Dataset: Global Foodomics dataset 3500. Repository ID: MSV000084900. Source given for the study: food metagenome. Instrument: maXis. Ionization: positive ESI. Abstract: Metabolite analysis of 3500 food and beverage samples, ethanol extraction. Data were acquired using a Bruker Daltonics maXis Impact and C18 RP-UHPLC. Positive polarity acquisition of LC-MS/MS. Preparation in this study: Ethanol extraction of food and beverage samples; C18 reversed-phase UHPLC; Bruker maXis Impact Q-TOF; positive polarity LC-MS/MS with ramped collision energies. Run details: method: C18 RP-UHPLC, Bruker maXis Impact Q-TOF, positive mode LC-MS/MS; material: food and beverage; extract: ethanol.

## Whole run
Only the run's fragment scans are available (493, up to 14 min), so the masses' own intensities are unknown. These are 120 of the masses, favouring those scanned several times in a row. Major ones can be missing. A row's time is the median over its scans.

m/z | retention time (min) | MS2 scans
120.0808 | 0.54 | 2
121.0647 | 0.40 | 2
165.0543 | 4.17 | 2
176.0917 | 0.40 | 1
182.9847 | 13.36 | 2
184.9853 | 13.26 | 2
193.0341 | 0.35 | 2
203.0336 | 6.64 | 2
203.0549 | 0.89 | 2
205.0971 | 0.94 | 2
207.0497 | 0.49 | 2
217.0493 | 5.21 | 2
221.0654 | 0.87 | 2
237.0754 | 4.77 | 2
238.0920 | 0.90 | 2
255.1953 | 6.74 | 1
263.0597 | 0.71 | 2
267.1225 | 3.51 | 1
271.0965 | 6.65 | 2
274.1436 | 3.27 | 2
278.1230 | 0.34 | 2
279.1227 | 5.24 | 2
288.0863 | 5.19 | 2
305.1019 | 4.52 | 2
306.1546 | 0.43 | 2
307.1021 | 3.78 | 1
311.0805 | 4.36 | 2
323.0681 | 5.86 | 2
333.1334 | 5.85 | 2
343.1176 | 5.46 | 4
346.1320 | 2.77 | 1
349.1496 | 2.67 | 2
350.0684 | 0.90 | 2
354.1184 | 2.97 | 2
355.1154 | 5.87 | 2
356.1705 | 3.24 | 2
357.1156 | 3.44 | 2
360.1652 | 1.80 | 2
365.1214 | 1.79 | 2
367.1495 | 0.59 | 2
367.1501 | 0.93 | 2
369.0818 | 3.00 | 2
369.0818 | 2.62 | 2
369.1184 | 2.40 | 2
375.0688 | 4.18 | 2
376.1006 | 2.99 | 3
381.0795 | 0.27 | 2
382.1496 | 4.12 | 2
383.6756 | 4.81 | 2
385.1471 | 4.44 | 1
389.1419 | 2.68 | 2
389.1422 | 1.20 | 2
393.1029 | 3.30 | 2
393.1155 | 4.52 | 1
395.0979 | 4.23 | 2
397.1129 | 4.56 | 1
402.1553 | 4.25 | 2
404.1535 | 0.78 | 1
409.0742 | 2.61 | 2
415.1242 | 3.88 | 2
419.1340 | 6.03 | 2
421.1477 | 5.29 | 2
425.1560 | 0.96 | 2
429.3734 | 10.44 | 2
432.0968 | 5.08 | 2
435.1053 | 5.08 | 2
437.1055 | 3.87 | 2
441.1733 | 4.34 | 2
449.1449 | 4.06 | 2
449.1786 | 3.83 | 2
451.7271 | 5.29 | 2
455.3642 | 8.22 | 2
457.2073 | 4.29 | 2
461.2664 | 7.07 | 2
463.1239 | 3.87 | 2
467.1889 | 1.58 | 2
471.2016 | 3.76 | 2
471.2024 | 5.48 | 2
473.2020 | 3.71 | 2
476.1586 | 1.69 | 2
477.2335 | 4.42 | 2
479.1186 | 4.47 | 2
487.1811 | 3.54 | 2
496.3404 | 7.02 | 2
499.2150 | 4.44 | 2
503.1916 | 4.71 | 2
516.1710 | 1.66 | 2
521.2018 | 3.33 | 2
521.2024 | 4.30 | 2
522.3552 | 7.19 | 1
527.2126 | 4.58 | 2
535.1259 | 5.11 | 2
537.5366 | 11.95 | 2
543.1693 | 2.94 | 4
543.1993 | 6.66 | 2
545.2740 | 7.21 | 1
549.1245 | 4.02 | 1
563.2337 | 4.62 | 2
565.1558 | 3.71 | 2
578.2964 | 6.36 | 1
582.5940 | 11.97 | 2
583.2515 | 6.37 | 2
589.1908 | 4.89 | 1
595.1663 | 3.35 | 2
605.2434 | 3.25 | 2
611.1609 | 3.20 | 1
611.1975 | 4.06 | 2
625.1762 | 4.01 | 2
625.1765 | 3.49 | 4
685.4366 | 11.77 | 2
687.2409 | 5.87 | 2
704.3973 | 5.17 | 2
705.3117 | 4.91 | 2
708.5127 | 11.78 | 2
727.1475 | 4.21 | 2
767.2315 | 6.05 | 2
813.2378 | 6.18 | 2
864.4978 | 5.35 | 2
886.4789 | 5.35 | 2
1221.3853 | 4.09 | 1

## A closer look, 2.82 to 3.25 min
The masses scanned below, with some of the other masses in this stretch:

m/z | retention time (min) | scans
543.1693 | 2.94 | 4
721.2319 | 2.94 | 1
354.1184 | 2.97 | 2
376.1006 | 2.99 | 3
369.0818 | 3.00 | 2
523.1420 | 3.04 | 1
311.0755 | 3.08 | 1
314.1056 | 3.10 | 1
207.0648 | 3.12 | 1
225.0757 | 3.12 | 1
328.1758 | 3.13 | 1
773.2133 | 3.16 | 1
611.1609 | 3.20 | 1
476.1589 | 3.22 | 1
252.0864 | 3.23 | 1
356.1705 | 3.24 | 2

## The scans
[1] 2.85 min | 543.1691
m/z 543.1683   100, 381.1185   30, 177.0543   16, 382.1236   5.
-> Likely formula C22H32O14 ([M+Na]+, ion C22H32NaO14+). This scan alone may not settle the call. Confidence 0.85.
Peak formulas, by exact mass: 543.1683 C22H32NaO14+ (precursor); 381.1185 C18H21O9+; 177.0543 C10H9O3+

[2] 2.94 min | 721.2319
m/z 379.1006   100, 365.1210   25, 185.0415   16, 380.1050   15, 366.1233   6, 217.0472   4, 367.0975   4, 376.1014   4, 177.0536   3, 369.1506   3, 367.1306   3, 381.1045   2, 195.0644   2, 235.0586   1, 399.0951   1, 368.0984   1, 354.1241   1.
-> Likely formula C32H42O17 ([M+Na]+, ion C32H42NaO17+). Confidence 0.96.
Peak formulas, by exact mass: 217.0472 C10H10NaO4+; 185.0415 C6H10NaO5+

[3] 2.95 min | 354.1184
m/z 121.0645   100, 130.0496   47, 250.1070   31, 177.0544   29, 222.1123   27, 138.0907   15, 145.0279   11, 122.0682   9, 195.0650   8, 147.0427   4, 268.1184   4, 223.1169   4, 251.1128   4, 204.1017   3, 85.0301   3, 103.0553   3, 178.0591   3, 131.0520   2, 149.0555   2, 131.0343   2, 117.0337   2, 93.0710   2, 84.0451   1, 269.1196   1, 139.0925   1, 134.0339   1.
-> Ion formula probably C16H20NO8+. Confidence 0.58.
Peak formulas, by exact mass: 268.1184 C13H18NO5+; 250.1070 C13H16NO4+; 222.1123 C12H16NO3+; 195.0650 C10H11O4+; 177.0544 C10H9O3+; 145.0279 C9H5O2+; 138.0907 C8H12NO+; 130.0496 C5H8NO3+; 121.0645 C8H9O+

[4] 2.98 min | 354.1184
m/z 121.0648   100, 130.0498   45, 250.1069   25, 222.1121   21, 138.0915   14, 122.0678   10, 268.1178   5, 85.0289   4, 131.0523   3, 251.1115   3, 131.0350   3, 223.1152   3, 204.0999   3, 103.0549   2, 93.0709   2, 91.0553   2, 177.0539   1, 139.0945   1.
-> Ion formula probably C16H20NO8+. Confidence 0.58.
Peak formulas, by exact mass: 268.1178 C13H18NO5+; 250.1069 C13H16NO4+; 222.1121 C12H16NO3+; 138.0915 C8H12NO+; 130.0498 C5H8NO3+; 121.0648 C8H9O+

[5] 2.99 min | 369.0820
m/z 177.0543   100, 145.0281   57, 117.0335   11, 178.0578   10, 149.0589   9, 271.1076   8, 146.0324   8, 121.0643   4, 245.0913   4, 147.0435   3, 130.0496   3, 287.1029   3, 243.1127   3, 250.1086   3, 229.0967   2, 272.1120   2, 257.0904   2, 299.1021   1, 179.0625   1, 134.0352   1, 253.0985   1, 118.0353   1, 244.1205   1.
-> Likely formula C16H16O10 ([M+H]+, ion C16H17O10+). Confidence 0.95.
Peak formulas, by exact mass: 177.0543 C10H9O3+; 149.0589 C9H9O2+; 145.0281 C9H5O2+; 117.0335 C8H5O+

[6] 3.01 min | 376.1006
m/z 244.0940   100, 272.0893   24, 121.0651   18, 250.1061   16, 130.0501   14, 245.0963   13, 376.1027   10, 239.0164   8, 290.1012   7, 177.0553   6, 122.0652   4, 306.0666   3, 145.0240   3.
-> Low-mass fragments fit 130.0501 C5H8NO3+, 121.0651 C8H9O+. No confident formula. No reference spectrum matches.

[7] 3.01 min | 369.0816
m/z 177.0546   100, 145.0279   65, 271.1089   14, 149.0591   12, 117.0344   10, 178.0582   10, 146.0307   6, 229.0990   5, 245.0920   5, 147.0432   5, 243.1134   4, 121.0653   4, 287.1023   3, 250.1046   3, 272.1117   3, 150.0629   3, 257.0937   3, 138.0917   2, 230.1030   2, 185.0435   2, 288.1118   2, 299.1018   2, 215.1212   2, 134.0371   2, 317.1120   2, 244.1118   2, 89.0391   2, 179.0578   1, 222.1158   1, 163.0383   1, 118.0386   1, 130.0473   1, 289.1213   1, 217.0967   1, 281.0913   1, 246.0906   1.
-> Formula candidates: C13H19N2NaO7P+ 0.17. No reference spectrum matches.

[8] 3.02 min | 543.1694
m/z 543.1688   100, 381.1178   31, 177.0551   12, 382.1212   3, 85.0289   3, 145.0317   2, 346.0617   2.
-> Likely formula C22H32O14 ([M+Na]+, ion C22H32NaO14+). This scan alone may not settle the call. Confidence 0.86.
Peak formulas, by exact mass: 543.1688 C22H32NaO14+ (precursor); 381.1178 C18H21O9+; 177.0551 C10H9O3+; 85.0289 C4H5O2+

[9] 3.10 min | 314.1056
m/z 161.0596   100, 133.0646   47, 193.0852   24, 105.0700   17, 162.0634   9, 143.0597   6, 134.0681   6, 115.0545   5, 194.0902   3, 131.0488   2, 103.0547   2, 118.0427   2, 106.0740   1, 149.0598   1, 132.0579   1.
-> The ion is C14H20NO5S+. Confidence 0.99.
Peak formulas, by exact mass: 193.0852 C11H13O3+; 161.0596 C10H9O2+; 133.0646 C9H9O+; 115.0545 C9H7+; 105.0700 C8H9+

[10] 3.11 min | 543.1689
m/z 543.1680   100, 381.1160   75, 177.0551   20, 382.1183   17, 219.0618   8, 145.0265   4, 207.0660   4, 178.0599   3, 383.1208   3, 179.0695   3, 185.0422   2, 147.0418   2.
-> Likely formula C22H32O14 ([M+Na]+, ion C22H32NaO14+). Confidence 0.96.
Peak formulas, by exact mass: 543.1680 C22H32NaO14+ (precursor); 381.1160 C16H22NaO9+; 219.0618 C10H12NaO4+; 207.0660 C11H11O4+; 177.0551 C10H9O3+; 145.0265 C7H6NaO2+

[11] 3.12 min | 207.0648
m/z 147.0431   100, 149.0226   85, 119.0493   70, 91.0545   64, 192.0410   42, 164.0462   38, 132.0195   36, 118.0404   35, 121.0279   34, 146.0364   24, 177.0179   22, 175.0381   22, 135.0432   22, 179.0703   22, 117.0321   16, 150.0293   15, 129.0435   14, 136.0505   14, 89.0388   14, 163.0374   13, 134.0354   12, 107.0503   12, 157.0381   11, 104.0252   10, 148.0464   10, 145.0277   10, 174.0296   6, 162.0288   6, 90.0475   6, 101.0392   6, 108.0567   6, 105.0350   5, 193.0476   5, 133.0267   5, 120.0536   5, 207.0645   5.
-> [M+H-H2O]+ of C11H12O5; probably Sinapic acid, COc1cc(C=CC(=O)O)cc(OC)c1O or a near isomer. Confidence 0.73.
Peak formulas, by exact mass: 207.0645 C11H11O4+ (precursor); 192.0410 C10H8O4+•; 179.0703 C10H11O3+; 177.0179 C9H5O4+; 175.0381 C10H7O3+; 164.0462 C9H8O3+•; 149.0226 C8H5O3+; 147.0431 C9H7O2+; 146.0364 C9H6O2+•; 145.0277 C9H5O2+; 135.0432 C8H7O2+; 134.0354 C8H6O2+•; 121.0279 C7H5O2+; 119.0493 C8H7O+; 118.0404 C8H6O+•; 104.0252 C7H4O+•; 101.0392 C8H5+; 91.0545 C7H7+; 89.0388 C7H5+
Candidates for C11H12O5 [M+H-H2O]+, with the chance of each: Sinapic acid, COc1cc(C=CC(=O)O)cc(OC)c1O, p=0.41; not listed, p=0.59

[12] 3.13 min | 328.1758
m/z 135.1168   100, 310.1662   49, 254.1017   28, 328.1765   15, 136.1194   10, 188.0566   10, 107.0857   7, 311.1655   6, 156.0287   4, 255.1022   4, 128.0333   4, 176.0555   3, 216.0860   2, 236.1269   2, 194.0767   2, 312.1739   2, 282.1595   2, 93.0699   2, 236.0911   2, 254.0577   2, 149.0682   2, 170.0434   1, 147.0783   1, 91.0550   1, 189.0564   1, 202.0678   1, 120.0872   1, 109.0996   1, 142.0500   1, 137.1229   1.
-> Likely formula C16H25NO6 ([M+H]+, ion C16H26NO6+). Confidence 0.87.
Peak formulas, by exact mass: 328.1765 C16H26NO6+ (precursor); 254.1017 C12H16NO5+; 156.0287 C6H6NO4+; 135.1168 C10H15+; 107.0857 C8H11+

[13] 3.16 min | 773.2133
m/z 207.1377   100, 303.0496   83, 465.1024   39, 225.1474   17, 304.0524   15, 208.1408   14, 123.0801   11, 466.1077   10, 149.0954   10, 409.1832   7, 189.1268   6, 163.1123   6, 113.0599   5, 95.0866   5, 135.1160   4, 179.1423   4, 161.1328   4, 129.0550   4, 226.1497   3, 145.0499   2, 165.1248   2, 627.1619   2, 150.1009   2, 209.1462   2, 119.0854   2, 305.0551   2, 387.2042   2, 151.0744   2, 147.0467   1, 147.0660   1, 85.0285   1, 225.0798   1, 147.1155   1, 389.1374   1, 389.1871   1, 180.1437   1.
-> Likely formula C33H40O21 ([M+H]+, ion C33H41O21+). Confidence 0.91. Class: Flavonoids. This scan alone may not settle the call.
Peak formulas, by exact mass: 465.1024 C21H21O12+; 303.0496 C15H11O7+; 225.1474 C13H21O3+; 207.1377 C13H19O2+; 189.1268 C13H17O+; 163.1123 C11H15O+; 149.0954 C10H13O+; 135.1160 C10H15+; 123.0801 C8H11O+; 113.0599 C6H9O2+
Candidates for C33H40O21 [M+H]+, with the chance of each: CC1OC(OC2C(Oc3c(-c4ccc(O)c(O)c4)oc4cc(OC5OC(CO)C(O)C(O)C5O)cc(O)c4c3=O)OC(CO)C(O)C2O)C(O)C(O)C1O, p=0.07; CC1OC(OCC2OC(Oc3c(-c4ccc(O)cc4)oc4cc(O)c(OC5OC(CO)C(O)C(O)C5O)c(O)c4c3=O)C(O)C(O)C2O)C(O)C(O)C1O, p=0.04; CC1OC(OCC2OC(Oc3cc(O)c4c(=O)c(OC5OC(CO)C(O)C(O)C5O)c(-c5ccc(O)c(O)c5)oc4c3)C(O)C(O)C2O)C(O)C(O)C1O, p=0.03; not listed, p=0.86

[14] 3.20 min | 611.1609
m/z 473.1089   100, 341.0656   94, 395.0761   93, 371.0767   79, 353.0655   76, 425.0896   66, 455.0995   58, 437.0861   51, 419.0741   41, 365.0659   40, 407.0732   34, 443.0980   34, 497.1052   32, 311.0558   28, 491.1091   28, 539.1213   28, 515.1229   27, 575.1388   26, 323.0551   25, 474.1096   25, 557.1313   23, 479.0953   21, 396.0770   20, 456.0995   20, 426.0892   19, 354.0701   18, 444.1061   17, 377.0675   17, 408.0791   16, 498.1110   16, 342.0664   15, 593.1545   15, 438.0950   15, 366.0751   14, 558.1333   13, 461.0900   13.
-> The ion is C27H31O16+.

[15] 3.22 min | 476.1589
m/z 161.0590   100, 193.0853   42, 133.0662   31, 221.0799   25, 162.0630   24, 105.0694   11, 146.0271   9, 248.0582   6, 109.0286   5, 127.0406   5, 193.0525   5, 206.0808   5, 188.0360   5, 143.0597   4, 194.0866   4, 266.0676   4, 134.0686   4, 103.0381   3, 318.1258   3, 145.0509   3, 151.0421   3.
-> Ion formula probably C20H30NO10S+. Confidence 0.69.
Peak formulas, by exact mass: 248.0582 C9H14NO5S+; 221.0799 C12H13O4+; 206.0808 C11H12NO3+; 193.0853 C11H13O3+; 193.0525 C7H13O4S+; 161.0590 C10H9O2+; 109.0286 C6H5O2+; 105.0694 C8H9+

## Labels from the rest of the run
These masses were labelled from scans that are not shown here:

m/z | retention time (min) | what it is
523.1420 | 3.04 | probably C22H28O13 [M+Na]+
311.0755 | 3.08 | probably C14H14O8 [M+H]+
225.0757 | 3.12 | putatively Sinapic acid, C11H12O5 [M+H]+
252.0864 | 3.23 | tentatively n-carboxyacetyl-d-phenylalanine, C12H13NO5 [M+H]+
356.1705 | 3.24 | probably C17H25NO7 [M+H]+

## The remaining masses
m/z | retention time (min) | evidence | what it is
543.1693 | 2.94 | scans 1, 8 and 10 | probably C22H32O14 [M+Na]+
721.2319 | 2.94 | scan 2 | probably C32H42O17 [M+Na]+
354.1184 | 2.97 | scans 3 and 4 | tentatively C16H20NO8+
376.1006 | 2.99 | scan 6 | not assigned
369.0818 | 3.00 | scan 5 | probably C16H16O10 [M+H]+
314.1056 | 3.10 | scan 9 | C14H20NO5S+
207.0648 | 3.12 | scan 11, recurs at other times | likely Sinapic acid or an isomer, C11H12O5 [M+H-H2O]+ (perhaps background, or a peak's tail)
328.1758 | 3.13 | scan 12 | probably C16H25NO6 [M+H]+
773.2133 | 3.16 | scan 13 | probably C33H40O21 [M+H]+
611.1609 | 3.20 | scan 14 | probably C27H31O16+
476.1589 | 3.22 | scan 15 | tentatively C20H30NO10S+